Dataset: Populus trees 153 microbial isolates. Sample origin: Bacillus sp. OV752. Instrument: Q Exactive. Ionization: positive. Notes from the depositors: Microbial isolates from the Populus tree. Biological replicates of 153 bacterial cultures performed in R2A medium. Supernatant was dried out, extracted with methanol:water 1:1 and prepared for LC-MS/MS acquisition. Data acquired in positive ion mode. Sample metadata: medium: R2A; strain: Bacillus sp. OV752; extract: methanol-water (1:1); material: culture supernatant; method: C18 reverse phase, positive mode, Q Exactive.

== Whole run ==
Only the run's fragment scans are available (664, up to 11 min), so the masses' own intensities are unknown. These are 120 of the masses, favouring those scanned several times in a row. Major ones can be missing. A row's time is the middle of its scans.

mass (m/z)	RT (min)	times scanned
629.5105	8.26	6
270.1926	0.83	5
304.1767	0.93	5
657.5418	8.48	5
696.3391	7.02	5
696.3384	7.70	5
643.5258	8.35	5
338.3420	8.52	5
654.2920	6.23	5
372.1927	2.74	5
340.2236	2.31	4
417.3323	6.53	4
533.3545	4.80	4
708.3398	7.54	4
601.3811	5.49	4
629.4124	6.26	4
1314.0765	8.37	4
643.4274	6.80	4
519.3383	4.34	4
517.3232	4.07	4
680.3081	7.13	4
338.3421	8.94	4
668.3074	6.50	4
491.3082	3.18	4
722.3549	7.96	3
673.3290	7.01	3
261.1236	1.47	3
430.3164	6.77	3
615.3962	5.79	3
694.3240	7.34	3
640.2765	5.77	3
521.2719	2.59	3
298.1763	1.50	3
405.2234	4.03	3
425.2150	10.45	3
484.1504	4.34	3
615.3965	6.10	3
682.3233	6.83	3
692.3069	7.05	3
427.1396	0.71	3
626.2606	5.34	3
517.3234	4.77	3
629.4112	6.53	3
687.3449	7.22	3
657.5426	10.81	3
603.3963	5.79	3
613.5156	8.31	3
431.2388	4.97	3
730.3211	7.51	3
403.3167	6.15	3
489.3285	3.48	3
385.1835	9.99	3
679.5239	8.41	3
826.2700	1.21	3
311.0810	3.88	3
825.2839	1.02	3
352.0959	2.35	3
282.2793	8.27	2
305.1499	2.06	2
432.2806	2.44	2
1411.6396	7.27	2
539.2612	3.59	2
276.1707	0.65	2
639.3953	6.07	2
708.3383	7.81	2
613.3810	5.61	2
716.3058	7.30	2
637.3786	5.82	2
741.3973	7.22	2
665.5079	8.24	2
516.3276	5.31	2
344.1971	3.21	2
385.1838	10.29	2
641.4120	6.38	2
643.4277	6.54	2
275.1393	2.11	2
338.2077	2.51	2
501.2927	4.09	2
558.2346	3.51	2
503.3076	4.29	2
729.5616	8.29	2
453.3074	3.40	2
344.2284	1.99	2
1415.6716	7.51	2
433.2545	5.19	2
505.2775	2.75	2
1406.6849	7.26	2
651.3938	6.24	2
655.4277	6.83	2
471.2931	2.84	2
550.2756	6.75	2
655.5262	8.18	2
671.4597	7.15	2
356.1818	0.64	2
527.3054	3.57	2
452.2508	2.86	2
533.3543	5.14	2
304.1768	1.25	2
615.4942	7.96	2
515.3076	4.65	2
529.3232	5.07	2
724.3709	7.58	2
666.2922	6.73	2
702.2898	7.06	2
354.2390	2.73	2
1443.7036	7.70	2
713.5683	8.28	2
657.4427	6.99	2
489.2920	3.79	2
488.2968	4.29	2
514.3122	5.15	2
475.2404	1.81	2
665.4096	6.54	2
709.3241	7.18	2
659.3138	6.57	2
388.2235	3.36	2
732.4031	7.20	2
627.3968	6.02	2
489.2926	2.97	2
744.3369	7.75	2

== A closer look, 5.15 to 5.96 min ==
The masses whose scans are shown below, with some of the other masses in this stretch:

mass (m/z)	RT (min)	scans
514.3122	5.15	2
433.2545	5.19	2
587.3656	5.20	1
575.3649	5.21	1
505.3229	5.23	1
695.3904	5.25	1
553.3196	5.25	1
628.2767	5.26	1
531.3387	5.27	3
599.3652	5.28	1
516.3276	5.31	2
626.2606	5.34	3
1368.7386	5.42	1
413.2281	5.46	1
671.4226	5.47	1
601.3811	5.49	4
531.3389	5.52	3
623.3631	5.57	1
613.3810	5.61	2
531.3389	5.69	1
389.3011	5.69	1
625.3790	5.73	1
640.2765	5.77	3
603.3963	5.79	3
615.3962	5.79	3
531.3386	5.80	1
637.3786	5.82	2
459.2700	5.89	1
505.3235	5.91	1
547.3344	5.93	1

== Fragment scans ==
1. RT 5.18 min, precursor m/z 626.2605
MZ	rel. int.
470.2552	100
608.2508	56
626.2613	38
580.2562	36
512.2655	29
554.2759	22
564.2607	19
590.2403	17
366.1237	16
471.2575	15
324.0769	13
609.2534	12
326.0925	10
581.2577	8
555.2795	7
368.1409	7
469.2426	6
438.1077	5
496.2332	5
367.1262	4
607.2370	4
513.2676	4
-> Ion formula probably C34H36N5O7+.
Fragment ions: 326.0925 C20H12N3O2+ | 366.1237 C23H16N3O2+ | 438.1077 C25H16N3O5+ | 470.2552 C28H32N5O2+ | 512.2655 C30H34N5O3+ | 554.2759 C32H36N5O4+ | 564.2607 C33H34N5O4+ | 580.2562 C33H34N5O5+ | 590.2403 C34H32N5O5+ | 608.2508 C34H34N5O6+ | 626.2613 C34H36N5O7+ (precursor)

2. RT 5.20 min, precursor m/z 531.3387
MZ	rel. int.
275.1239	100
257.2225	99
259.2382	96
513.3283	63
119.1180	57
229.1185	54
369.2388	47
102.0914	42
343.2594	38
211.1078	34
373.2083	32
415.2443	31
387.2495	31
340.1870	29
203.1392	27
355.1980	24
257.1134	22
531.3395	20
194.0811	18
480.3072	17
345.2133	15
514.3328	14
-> C25H47N4O8+; most likely C25H46N4O8 as [M+H]+. No structure assigned. Class: Fatty Acyls.
Fragment ions: 102.0914 C5H12NO+ | 119.1180 C5H15N2O+ | 194.0811 C10H12NO3+ | 203.1392 C9H19N2O3+ | 211.1078 C10H15N2O3+ | 229.1185 C10H17N2O4+ | 257.1134 C11H17N2O5+ | 257.2225 C14H29N2O2+ | 259.2382 C14H31N2O2+ | 275.1239 C11H19N2O6+ | 340.1870 C16H26N3O5+ | 343.2594 C18H35N2O4+ | 345.2133 C15H29N4O5+ | 355.1980 C16H27N4O5+ | 369.2388 C19H33N2O5+ | 373.2083 C16H29N4O6+ | 387.2495 C19H35N2O6+ | 415.2443 C20H35N2O7+ | 513.3283 C25H45N4O7+ | 531.3395 C25H47N4O8+ (precursor)

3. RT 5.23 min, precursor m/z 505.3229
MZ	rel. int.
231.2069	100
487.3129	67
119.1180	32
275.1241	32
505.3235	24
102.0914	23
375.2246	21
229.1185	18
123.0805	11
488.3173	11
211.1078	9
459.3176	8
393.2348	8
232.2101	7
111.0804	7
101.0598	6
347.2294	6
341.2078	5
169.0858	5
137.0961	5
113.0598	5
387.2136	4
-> C23H45N4O8+; most likely C23H44N4O8 as [M+H]+. No structure assigned. Class: Fatty Acyls.
Fragment ions: 101.0598 C5H9O2+ | 102.0914 C5H12NO+ | 111.0804 C7H11O+ | 113.0598 C6H9O2+ | 119.1180 C5H15N2O+ | 123.0805 C8H11O+ | 137.0961 C9H13O+ | 169.0858 C9H13O3+ | 211.1078 C10H15N2O3+ | 229.1185 C10H17N2O4+ | 231.2069 C12H27N2O2+ | 275.1241 C11H19N2O6+ | 341.2078 C17H29N2O5+ | 347.2294 C15H31N4O5+ | 375.2246 C16H31N4O6+ | 387.2136 C18H31N2O7+ | 393.2348 C16H33N4O7+ | 459.3176 C22H43N4O6+ | 487.3129 C23H43N4O7+ | 505.3235 C23H45N4O8+ (precursor)

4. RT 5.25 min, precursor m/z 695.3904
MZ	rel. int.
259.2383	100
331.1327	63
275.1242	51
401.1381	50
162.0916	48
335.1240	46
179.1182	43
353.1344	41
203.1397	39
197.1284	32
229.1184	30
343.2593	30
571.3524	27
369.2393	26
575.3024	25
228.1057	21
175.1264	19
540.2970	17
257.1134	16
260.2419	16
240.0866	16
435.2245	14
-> No formula scored well. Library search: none.

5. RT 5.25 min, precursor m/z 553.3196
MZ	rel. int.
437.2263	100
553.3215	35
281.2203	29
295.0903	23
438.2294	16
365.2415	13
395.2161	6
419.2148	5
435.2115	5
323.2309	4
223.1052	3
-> C25H46N4NaO8+; most likely C25H46N4O8 as [M+Na]+. No structure assigned. Another ion of the same compound would help confirm this.
Fragment ions: 281.2203 C14H30N2NaO2+ | 295.0903 C11H16N2NaO6+ | 323.2309 C16H32N2NaO3+ | 365.2415 C18H34N2NaO4+ | 395.2161 C18H32N2NaO6+ | 435.2115 C20H32N2NaO7+ | 437.2263 C20H34N2NaO7+ | 553.3215 C25H46N4NaO8+ (precursor)

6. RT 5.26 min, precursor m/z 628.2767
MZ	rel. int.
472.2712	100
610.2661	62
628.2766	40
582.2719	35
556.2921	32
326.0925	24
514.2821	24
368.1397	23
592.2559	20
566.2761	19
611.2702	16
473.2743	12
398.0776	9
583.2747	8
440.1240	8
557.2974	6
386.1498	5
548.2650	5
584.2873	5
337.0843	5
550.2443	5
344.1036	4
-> Mass differences fit H2O to 610.2661, 2 H2O to 592.2559, CH2O2 to 582.2719. Formula candidates: C33H41F2N3O5P+, score 0.39. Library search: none.

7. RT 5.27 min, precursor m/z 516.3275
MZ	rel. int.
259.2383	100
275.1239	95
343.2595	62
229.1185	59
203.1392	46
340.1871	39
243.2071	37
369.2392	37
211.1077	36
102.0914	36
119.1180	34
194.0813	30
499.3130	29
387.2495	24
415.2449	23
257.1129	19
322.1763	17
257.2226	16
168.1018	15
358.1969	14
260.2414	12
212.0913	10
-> By mass alone: 119.1180 C5H15N2O+, 102.0914 C5H12NO+. Formula candidates: C25H46N3O8+, score 0.33. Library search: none.

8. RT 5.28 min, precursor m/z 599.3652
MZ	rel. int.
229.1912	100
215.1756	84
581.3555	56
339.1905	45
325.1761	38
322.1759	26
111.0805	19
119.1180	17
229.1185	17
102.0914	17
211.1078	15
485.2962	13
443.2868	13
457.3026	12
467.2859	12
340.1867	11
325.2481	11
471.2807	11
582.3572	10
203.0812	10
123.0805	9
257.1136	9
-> C29H51N4O9+; most likely C29H50N4O9 as [M+H]+. No structure assigned. Class: Fatty Acyls.
Fragment ions: 102.0914 C5H12NO+ | 111.0805 C7H11O+ | 119.1180 C5H15N2O+ | 123.0805 C8H11O+ | 203.0812 C11H11N2O2+ | 211.1078 C10H15N2O3+ | 215.1756 C11H23N2O2+ | 229.1185 C10H17N2O4+ | 229.1912 C12H25N2O2+ | 257.1136 C11H17N2O5+ | 322.1759 C16H24N3O4+ | 325.1761 C16H25N2O5+ | 325.2481 C18H33N2O3+ | 339.1905 C17H27N2O5+ | 340.1867 C16H26N3O5+ | 443.2868 C21H39N4O6+ | 457.3026 C22H41N4O6+ | 467.2859 C23H39N4O6+ | 471.2807 C22H39N4O7+ | 485.2962 C23H41N4O7+ | 581.3555 C29H49N4O8+

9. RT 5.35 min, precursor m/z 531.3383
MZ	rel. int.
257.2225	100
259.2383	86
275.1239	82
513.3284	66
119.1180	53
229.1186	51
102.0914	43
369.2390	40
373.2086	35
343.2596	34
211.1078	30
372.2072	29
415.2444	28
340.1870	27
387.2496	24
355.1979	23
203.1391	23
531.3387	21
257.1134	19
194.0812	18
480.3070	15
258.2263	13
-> C25H47N4O8+; most likely C25H46N4O8 as [M+H]+. No structure assigned. Class: Fatty Acyls.
Fragment ions: 102.0914 C5H12NO+ | 119.1180 C5H15N2O+ | 194.0812 C10H12NO3+ | 203.1391 C9H19N2O3+ | 211.1078 C10H15N2O3+ | 229.1186 C10H17N2O4+ | 257.1134 C11H17N2O5+ | 257.2225 C14H29N2O2+ | 259.2383 C14H31N2O2+ | 275.1239 C11H19N2O6+ | 340.1870 C16H26N3O5+ | 343.2596 C18H35N2O4+ | 355.1979 C16H27N4O5+ | 369.2390 C19H33N2O5+ | 373.2086 C16H29N4O6+ | 387.2496 C19H35N2O6+ | 415.2444 C20H35N2O7+ | 513.3284 C25H45N4O7+ | 531.3387 C25H47N4O8+ (precursor)

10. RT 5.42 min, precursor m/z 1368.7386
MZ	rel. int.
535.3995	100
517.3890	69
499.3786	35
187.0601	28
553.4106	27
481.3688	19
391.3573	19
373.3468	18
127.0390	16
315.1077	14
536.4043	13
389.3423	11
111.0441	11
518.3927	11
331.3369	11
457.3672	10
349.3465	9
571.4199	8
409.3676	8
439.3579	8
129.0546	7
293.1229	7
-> By mass alone: 129.0546 C6H9O3+, 127.0390 C6H7O3+, 111.0441 C6H7O2+. No formula scored well. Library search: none.

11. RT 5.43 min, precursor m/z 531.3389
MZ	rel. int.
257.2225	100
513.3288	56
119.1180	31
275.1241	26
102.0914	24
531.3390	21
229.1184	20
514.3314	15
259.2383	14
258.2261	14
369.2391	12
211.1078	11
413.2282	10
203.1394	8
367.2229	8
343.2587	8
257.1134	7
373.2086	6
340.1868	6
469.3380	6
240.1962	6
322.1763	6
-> C25H47N4O8+; most likely C25H46N4O8 as [M+H]+. No structure assigned. Class: Fatty Acyls.
Fragment ions: 102.0914 C5H12NO+ | 119.1180 C5H15N2O+ | 203.1394 C9H19N2O3+ | 211.1078 C10H15N2O3+ | 229.1184 C10H17N2O4+ | 240.1962 C14H26NO2+ | 257.1134 C11H17N2O5+ | 257.2225 C14H29N2O2+ | 259.2383 C14H31N2O2+ | 275.1241 C11H19N2O6+ | 340.1868 C16H26N3O5+ | 343.2587 C18H35N2O4+ | 367.2229 C19H31N2O5+ | 369.2391 C19H33N2O5+ | 373.2086 C16H29N4O6+ | 413.2282 C20H33N2O7+ | 469.3380 C24H45N4O5+ | 513.3288 C25H45N4O7+ | 531.3390 C25H47N4O8+ (precursor)

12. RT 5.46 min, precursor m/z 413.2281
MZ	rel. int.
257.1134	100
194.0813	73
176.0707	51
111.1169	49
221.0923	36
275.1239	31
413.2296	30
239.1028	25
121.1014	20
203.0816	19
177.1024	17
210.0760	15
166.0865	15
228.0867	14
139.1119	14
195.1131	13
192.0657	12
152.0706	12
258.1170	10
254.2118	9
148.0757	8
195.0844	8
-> C20H33N2O7+; most likely C20H32N2O7 as [M+H]+. No structure assigned.
Fragment ions: 111.1169 C8H15+ | 121.1014 C9H13+ | 139.1119 C9H15O+ | 148.0757 C9H10NO+ | 152.0706 C8H10NO2+ | 166.0865 C9H12NO2+ | 176.0707 C10H10NO2+ | 177.1024 C10H13N2O+ | 192.0657 C10H10NO3+ | 194.0813 C10H12NO3+ | 195.1131 C10H15N2O2+ | 203.0816 C11H11N2O2+ | 210.0760 C10H12NO4+ | 221.0923 C11H13N2O3+ | 228.0867 C10H14NO5+ | 239.1028 C11H15N2O4+ | 254.2118 C15H28NO2+ | 257.1134 C11H17N2O5+ | 275.1239 C11H19N2O6+ | 413.2296 C20H33N2O7+ (precursor)

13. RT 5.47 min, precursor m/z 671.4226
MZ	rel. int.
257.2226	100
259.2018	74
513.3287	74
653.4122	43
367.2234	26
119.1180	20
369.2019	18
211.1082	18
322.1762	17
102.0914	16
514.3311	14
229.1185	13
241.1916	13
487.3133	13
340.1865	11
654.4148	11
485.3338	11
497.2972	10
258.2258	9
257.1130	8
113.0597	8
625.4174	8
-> Ion formula probably C33H59N4O10+.
Fragment ions: 102.0914 C5H12NO+ | 113.0597 C6H9O2+ | 119.1180 C5H15N2O+ | 211.1082 C10H15N2O3+ | 229.1185 C10H17N2O4+ | 241.1916 C13H25N2O2+ | 257.1130 C11H17N2O5+ | 257.2226 C14H29N2O2+ | 259.2018 C13H27N2O3+ | 322.1762 C16H24N3O4+ | 340.1865 C16H26N3O5+ | 367.2234 C19H31N2O5+ | 369.2019 C18H29N2O6+ | 487.3133 C23H43N4O7+ | 497.2972 C24H41N4O7+ | 513.3287 C25H45N4O7+ | 625.4174 C32H57N4O8+ | 653.4122 C33H57N4O9+

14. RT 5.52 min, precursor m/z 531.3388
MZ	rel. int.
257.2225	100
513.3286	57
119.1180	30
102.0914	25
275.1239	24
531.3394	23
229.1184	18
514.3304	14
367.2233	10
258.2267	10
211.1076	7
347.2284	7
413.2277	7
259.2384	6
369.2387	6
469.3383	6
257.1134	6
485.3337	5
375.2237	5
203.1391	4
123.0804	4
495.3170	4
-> C25H47N4O8+; most likely C25H46N4O8 as [M+H]+. No structure assigned.
Fragment ions: 102.0914 C5H12NO+ | 119.1180 C5H15N2O+ | 203.1391 C9H19N2O3+ | 211.1076 C10H15N2O3+ | 229.1184 C10H17N2O4+ | 257.1134 C11H17N2O5+ | 257.2225 C14H29N2O2+ | 259.2384 C14H31N2O2+ | 275.1239 C11H19N2O6+ | 347.2284 C15H31N4O5+ | 367.2233 C19H31N2O5+ | 369.2387 C19H33N2O5+ | 375.2237 C16H31N4O6+ | 413.2277 C20H33N2O7+ | 469.3383 C24H45N4O5+ | 485.3337 C24H45N4O6+ | 513.3286 C25H45N4O7+ | 531.3394 C25H47N4O8+ (precursor)

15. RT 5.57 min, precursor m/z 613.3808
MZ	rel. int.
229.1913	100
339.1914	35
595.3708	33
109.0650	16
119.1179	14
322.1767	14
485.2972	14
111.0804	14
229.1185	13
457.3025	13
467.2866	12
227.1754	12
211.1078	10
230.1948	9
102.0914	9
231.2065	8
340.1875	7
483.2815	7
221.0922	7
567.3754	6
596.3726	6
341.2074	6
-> C30H53N4O9+; most likely C30H52N4O9 as [M+H]+. No structure assigned. Class: Fatty Acyls.
Fragment ions: 102.0914 C5H12NO+ | 109.0650 C7H9O+ | 111.0804 C7H11O+ | 119.1179 C5H15N2O+ | 211.1078 C10H15N2O3+ | 221.0922 C11H13N2O3+ | 227.1754 C12H23N2O2+ | 229.1185 C10H17N2O4+ | 229.1913 C12H25N2O2+ | 231.2065 C12H27N2O2+ | 322.1767 C16H24N3O4+ | 339.1914 C17H27N2O5+ | 340.1875 C16H26N3O5+ | 341.2074 C17H29N2O5+ | 457.3025 C22H41N4O6+ | 467.2866 C23H39N4O6+ | 483.2815 C23H39N4O7+ | 485.2972 C23H41N4O7+ | 567.3754 C29H51N4O7+ | 595.3708 C30H51N4O8+

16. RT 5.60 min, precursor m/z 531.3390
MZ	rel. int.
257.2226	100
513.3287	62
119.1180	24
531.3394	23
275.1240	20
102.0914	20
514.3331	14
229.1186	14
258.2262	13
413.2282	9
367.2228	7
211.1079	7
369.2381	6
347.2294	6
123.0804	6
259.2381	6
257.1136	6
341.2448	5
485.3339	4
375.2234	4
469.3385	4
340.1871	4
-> C25H47N4O8+; most likely C25H46N4O8 as [M+H]+. No structure assigned. Class: Fatty Acyls.
Fragment ions: 102.0914 C5H12NO+ | 119.1180 C5H15N2O+ | 123.0804 C8H11O+ | 211.1079 C10H15N2O3+ | 229.1186 C10H17N2O4+ | 257.1136 C11H17N2O5+ | 257.2226 C14H29N2O2+ | 259.2381 C14H31N2O2+ | 275.1240 C11H19N2O6+ | 341.2448 C18H33N2O4+ | 347.2294 C15H31N4O5+ | 367.2228 C19H31N2O5+ | 369.2381 C19H33N2O5+ | 413.2282 C20H33N2O7+ | 485.3339 C24H45N4O6+ | 513.3287 C25H45N4O7+ | 531.3394 C25H47N4O8+ (precursor)

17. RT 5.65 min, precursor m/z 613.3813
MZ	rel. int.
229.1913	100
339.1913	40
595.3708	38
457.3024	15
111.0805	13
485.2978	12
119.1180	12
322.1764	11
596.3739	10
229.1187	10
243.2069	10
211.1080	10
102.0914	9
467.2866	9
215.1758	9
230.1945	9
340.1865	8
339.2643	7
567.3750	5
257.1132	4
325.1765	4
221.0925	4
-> C30H53N4O9+; most likely C30H52N4O9 as [M+H]+. No structure assigned. Class: Fatty Acyls.
Fragment ions: 102.0914 C5H12NO+ | 111.0805 C7H11O+ | 119.1180 C5H15N2O+ | 211.1080 C10H15N2O3+ | 215.1758 C11H23N2O2+ | 221.0925 C11H13N2O3+ | 229.1187 C10H17N2O4+ | 229.1913 C12H25N2O2+ | 243.2069 C13H27N2O2+ | 257.1132 C11H17N2O5+ | 322.1764 C16H24N3O4+ | 325.1765 C16H25N2O5+ | 339.1913 C17H27N2O5+ | 339.2643 C19H35N2O3+ | 340.1865 C16H26N3O5+ | 457.3024 C22H41N4O6+ | 467.2866 C23H39N4O6+ | 485.2978 C23H41N4O7+ | 567.3750 C29H51N4O7+ | 595.3708 C30H51N4O8+

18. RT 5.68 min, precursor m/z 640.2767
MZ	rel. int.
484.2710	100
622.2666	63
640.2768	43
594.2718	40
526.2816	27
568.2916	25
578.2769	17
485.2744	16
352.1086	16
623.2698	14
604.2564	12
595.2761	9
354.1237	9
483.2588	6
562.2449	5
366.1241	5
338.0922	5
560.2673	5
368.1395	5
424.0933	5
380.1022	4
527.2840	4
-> C32H39FN5O8+ fits the precursor's mass; [M+H]+ of C32H38FN5O8. Structure not assigned.
Fragment ions: 338.0922 C21H12N3O2+ | 354.1237 C22H16N3O2+ | 366.1241 C20H17FN3O3+ | 424.0933 C21H15FN3O6+ | 568.2916 C30H39FN5O5+ | 578.2769 C31H37FN5O5+ | 594.2718 C31H37FN5O6+ | 604.2564 C32H35FN5O6+ | 622.2666 C32H37FN5O7+ | 640.2768 C32H39FN5O8+ (precursor)

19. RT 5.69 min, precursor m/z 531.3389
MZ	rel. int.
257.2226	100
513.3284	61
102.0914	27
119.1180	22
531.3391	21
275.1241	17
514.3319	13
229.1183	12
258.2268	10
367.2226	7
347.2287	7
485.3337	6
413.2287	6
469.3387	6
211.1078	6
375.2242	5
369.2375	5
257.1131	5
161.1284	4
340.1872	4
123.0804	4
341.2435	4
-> C25H47N4O8+; most likely C25H46N4O8 as [M+H]+. No structure assigned. Class: Fatty Acyls.
Fragment ions: 102.0914 C5H12NO+ | 119.1180 C5H15N2O+ | 123.0804 C8H11O+ | 161.1284 C7H17N2O2+ | 211.1078 C10H15N2O3+ | 229.1183 C10H17N2O4+ | 257.1131 C11H17N2O5+ | 257.2226 C14H29N2O2+ | 275.1241 C11H19N2O6+ | 340.1872 C16H26N3O5+ | 347.2287 C15H31N4O5+ | 367.2226 C19H31N2O5+ | 369.2375 C19H33N2O5+ | 375.2242 C16H31N4O6+ | 413.2287 C20H33N2O7+ | 469.3387 C24H45N4O5+ | 485.3337 C24H45N4O6+ | 513.3284 C25H45N4O7+ | 531.3391 C25H47N4O8+ (precursor)

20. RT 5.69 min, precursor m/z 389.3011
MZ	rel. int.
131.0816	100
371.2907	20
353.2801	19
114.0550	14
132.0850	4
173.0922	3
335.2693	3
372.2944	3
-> C20H41N2O5+; most likely C20H40N2O5 as [M+H]+. No structure assigned. Class: Carboxylic acids and derivatives.
Fragment ions: 114.0550 C5H8NO2+ | 131.0816 C5H11N2O2+ | 353.2801 C20H37N2O3+ | 371.2907 C20H39N2O4+

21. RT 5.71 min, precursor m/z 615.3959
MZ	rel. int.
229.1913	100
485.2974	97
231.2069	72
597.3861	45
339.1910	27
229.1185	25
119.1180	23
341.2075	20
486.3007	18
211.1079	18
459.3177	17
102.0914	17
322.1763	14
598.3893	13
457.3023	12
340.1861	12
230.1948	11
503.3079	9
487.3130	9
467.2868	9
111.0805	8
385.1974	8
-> C30H55N4O9+; most likely C30H54N4O9 as [M+H]+. No structure assigned. Class: Fatty Acyls.
Fragment ions: 102.0914 C5H12NO+ | 111.0805 C7H11O+ | 119.1180 C5H15N2O+ | 211.1079 C10H15N2O3+ | 229.1185 C10H17N2O4+ | 229.1913 C12H25N2O2+ | 231.2069 C12H27N2O2+ | 322.1763 C16H24N3O4+ | 339.1910 C17H27N2O5+ | 340.1861 C16H26N3O5+ | 341.2075 C17H29N2O5+ | 385.1974 C18H29N2O7+ | 457.3023 C22H41N4O6+ | 459.3177 C22H43N4O6+ | 467.2868 C23H39N4O6+ | 485.2974 C23H41N4O7+ | 487.3130 C23H43N4O7+ | 503.3079 C23H43N4O8+ | 597.3861 C30H53N4O8+

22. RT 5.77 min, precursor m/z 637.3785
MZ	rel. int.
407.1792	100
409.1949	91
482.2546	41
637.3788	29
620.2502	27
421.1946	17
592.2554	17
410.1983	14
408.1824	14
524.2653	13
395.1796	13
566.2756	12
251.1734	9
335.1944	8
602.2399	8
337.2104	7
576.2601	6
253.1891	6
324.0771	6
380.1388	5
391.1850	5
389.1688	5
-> Elutes with scan 21, and the two masses fit one molecule, C30H54N4O9, as [M+H]+ there and [M+Na]+ here. Tentatively CCCCCC=CC(=O)N(O)CCCCCNC(=O)CC(O)(CC(=O)NCCCCCN(O)C(=O)CCC(C)C)C(=O)O or a related isomer (C30H54N4O9, [M+Na]+). Class: Fatty Acyls. Another ion of the same compound would help confirm this.
Fragment ions: 251.1734 C12H24N2NaO2+ | 253.1891 C12H26N2NaO2+ | 335.1944 C16H28N2NaO4+ | 337.2104 C16H30N2NaO4+ | 389.1688 C18H26N2NaO6+ | 391.1850 C18H28N2NaO6+ | 395.1796 C17H28N2NaO7+ | 637.3788 C30H54N4NaO9+ (precursor)

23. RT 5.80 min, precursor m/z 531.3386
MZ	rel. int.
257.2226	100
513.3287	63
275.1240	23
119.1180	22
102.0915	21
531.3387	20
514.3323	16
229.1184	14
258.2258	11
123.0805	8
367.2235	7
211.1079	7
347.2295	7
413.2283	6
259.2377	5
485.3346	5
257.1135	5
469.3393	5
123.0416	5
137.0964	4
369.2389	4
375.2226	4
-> C25H47N4O8+; most likely C25H46N4O8 as [M+H]+. No structure assigned. Class: Fatty Acyls.
Fragment ions: 102.0915 C5H12NO+ | 119.1180 C5H15N2O+ | 123.0805 C8H11O+ | 137.0964 C9H13O+ | 211.1079 C10H15N2O3+ | 229.1184 C10H17N2O4+ | 257.1135 C11H17N2O5+ | 257.2226 C14H29N2O2+ | 259.2377 C14H31N2O2+ | 275.1240 C11H19N2O6+ | 347.2295 C15H31N4O5+ | 367.2235 C19H31N2O5+ | 413.2283 C20H33N2O7+ | 469.3393 C24H45N4O5+ | 485.3346 C24H45N4O6+ | 513.3287 C25H45N4O7+ | 531.3387 C25H47N4O8+ (precursor)

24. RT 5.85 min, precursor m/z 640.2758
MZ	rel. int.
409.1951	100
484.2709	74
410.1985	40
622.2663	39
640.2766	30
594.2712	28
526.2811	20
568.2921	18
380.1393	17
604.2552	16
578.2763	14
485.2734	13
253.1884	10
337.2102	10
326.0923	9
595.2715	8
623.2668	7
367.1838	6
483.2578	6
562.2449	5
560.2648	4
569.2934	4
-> Formula C34H40F2N3O5P ([M+H]+), rings plus double bonds: 16. No structure assigned.
Fragment ions: 326.0923 C20H12N3O2+ | 594.2712 C33H39F2N3O3P+ | 595.2715 C33H41FN2O5P+ | 604.2552 C34H37F2N3O3P+ | 622.2663 C34H39F2N3O4P+ | 640.2766 C34H41F2N3O5P+ (precursor)

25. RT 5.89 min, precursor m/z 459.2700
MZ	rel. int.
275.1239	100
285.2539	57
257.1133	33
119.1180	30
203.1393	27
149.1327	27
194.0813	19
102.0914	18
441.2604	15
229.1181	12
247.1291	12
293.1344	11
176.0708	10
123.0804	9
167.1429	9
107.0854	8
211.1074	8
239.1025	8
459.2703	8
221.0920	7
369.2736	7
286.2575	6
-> C22H39N2O8+; most likely C22H38N2O8 as [M+H]+. No structure assigned.
Fragment ions: 102.0914 C5H12NO+ | 107.0854 C8H11+ | 119.1180 C5H15N2O+ | 123.0804 C8H11O+ | 149.1327 C11H17+ | 167.1429 C11H19O+ | 176.0708 C10H10NO2+ | 194.0813 C10H12NO3+ | 203.1393 C9H19N2O3+ | 211.1074 C10H15N2O3+ | 221.0920 C11H13N2O3+ | 229.1181 C10H17N2O4+ | 239.1025 C11H15N2O4+ | 247.1291 C10H19N2O5+ | 257.1133 C11H17N2O5+ | 275.1239 C11H19N2O6+ | 285.2539 C16H33N2O2+ | 293.1344 C11H21N2O7+ | 369.2736 C20H37N2O4+ | 441.2604 C22H37N2O7+ | 459.2703 C22H39N2O8+ (precursor)

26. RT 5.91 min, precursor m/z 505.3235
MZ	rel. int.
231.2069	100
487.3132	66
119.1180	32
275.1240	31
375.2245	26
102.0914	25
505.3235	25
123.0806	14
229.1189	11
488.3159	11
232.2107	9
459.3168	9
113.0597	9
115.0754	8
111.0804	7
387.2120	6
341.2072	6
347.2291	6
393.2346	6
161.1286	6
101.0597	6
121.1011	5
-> C23H45N4O8+; most likely C23H44N4O8 as [M+H]+. No structure assigned. Class: Fatty Acyls.
Fragment ions: 101.0597 C5H9O2+ | 102.0914 C5H12NO+ | 111.0804 C7H11O+ | 113.0597 C6H9O2+ | 115.0754 C6H11O2+ | 119.1180 C5H15N2O+ | 121.1011 C9H13+ | 123.0806 C8H11O+ | 161.1286 C7H17N2O2+ | 229.1189 C10H17N2O4+ | 231.2069 C12H27N2O2+ | 275.1240 C11H19N2O6+ | 341.2072 C17H29N2O5+ | 347.2291 C15H31N4O5+ | 375.2245 C16H31N4O6+ | 387.2120 C18H31N2O7+ | 393.2346 C16H33N4O7+ | 459.3168 C22H43N4O6+ | 487.3132 C23H43N4O7+ | 505.3235 C23H45N4O8+ (precursor)

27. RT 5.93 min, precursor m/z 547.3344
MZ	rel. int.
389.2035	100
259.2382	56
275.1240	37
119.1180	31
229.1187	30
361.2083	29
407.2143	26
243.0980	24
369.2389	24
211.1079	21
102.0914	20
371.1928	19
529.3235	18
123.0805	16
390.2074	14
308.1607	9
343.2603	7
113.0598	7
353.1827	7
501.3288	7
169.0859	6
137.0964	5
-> C25H47N4O9+; most likely C25H46N4O9 as [M+H]+. No structure assigned. Class: Fatty Acyls.
Fragment ions: 102.0914 C5H12NO+ | 113.0598 C6H9O2+ | 119.1180 C5H15N2O+ | 123.0805 C8H11O+ | 137.0964 C9H13O+ | 169.0859 C9H13O3+ | 211.1079 C10H15N2O3+ | 229.1187 C10H17N2O4+ | 243.0980 C10H15N2O5+ | 259.2382 C14H31N2O2+ | 275.1240 C11H19N2O6+ | 343.2603 C18H35N2O4+ | 361.2083 C15H29N4O6+ | 369.2389 C19H33N2O5+ | 371.1928 C16H27N4O6+ | 389.2035 C16H29N4O7+ | 407.2143 C16H31N4O8+ | 501.3288 C24H45N4O7+ | 529.3235 C25H45N4O8+

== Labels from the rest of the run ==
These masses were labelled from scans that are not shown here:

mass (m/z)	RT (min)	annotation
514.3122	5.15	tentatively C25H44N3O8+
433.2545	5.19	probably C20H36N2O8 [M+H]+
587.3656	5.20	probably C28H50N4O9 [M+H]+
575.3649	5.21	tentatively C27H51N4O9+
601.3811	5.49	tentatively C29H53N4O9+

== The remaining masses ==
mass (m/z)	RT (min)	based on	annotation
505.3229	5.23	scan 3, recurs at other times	probably C23H44N4O8 [M+H]+ (perhaps background, or a peak's tail)
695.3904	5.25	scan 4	unknown
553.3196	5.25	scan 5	probably C25H46N4O8 [M+Na]+
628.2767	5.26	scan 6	unknown
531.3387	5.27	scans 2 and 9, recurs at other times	probably C25H46N4O8 [M+H]+ (perhaps background, or a peak's tail)
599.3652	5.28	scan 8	probably C29H50N4O9 [M+H]+
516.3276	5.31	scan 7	unknown
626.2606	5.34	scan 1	tentatively C34H36N5O7+
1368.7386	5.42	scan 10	unknown
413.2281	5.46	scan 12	probably C20H32N2O7 [M+H]+
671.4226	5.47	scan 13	tentatively C33H59N4O10+
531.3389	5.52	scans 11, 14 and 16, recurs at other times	probably C25H46N4O8 [M+H]+ (perhaps background, or a peak's tail)
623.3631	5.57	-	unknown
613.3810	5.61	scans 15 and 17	probably C30H52N4O9 [M+H]+
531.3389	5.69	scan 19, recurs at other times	probably C25H46N4O8 [M+H]+ (perhaps background, or a peak's tail)
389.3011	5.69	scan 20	probably C20H40N2O5 [M+H]+
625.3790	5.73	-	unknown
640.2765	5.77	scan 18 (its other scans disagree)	probably C32H38FN5O8 [M+H]+
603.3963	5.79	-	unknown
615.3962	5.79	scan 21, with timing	probably [M+H]+ of the molecule that gives 637.3786 (C30H54N4O9)
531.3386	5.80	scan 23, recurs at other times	probably C25H46N4O8 [M+H]+ (perhaps background, or a peak's tail)
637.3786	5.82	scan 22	tentatively CCCCCC=CC(=O)N(O)CCCCCNC(=O)CC(O)(CC(=O)NCCCCCN(O)C(=O)CCC(C)C)C(=O)O or an isomer, C30H54N4O9 [M+Na]+
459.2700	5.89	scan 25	probably C22H38N2O8 [M+H]+
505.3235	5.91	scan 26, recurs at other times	probably C23H44N4O8 [M+H]+ (perhaps background, or a peak's tail)
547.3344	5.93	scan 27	probably C25H46N4O9 [M+H]+

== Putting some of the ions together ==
- At 5.82 min, 2 masses probably come from one molecule, tentatively CCCCCC=CC(=O)N(O)CCCCCNC(=O)CC(O)(CC(=O)NCCCCCN(O)C(=O)CCC(C)C)C(=O)O or an isomer (C30H54N4O9): 637.3786 [M+Na]+ and 615.3962 [M+H]+.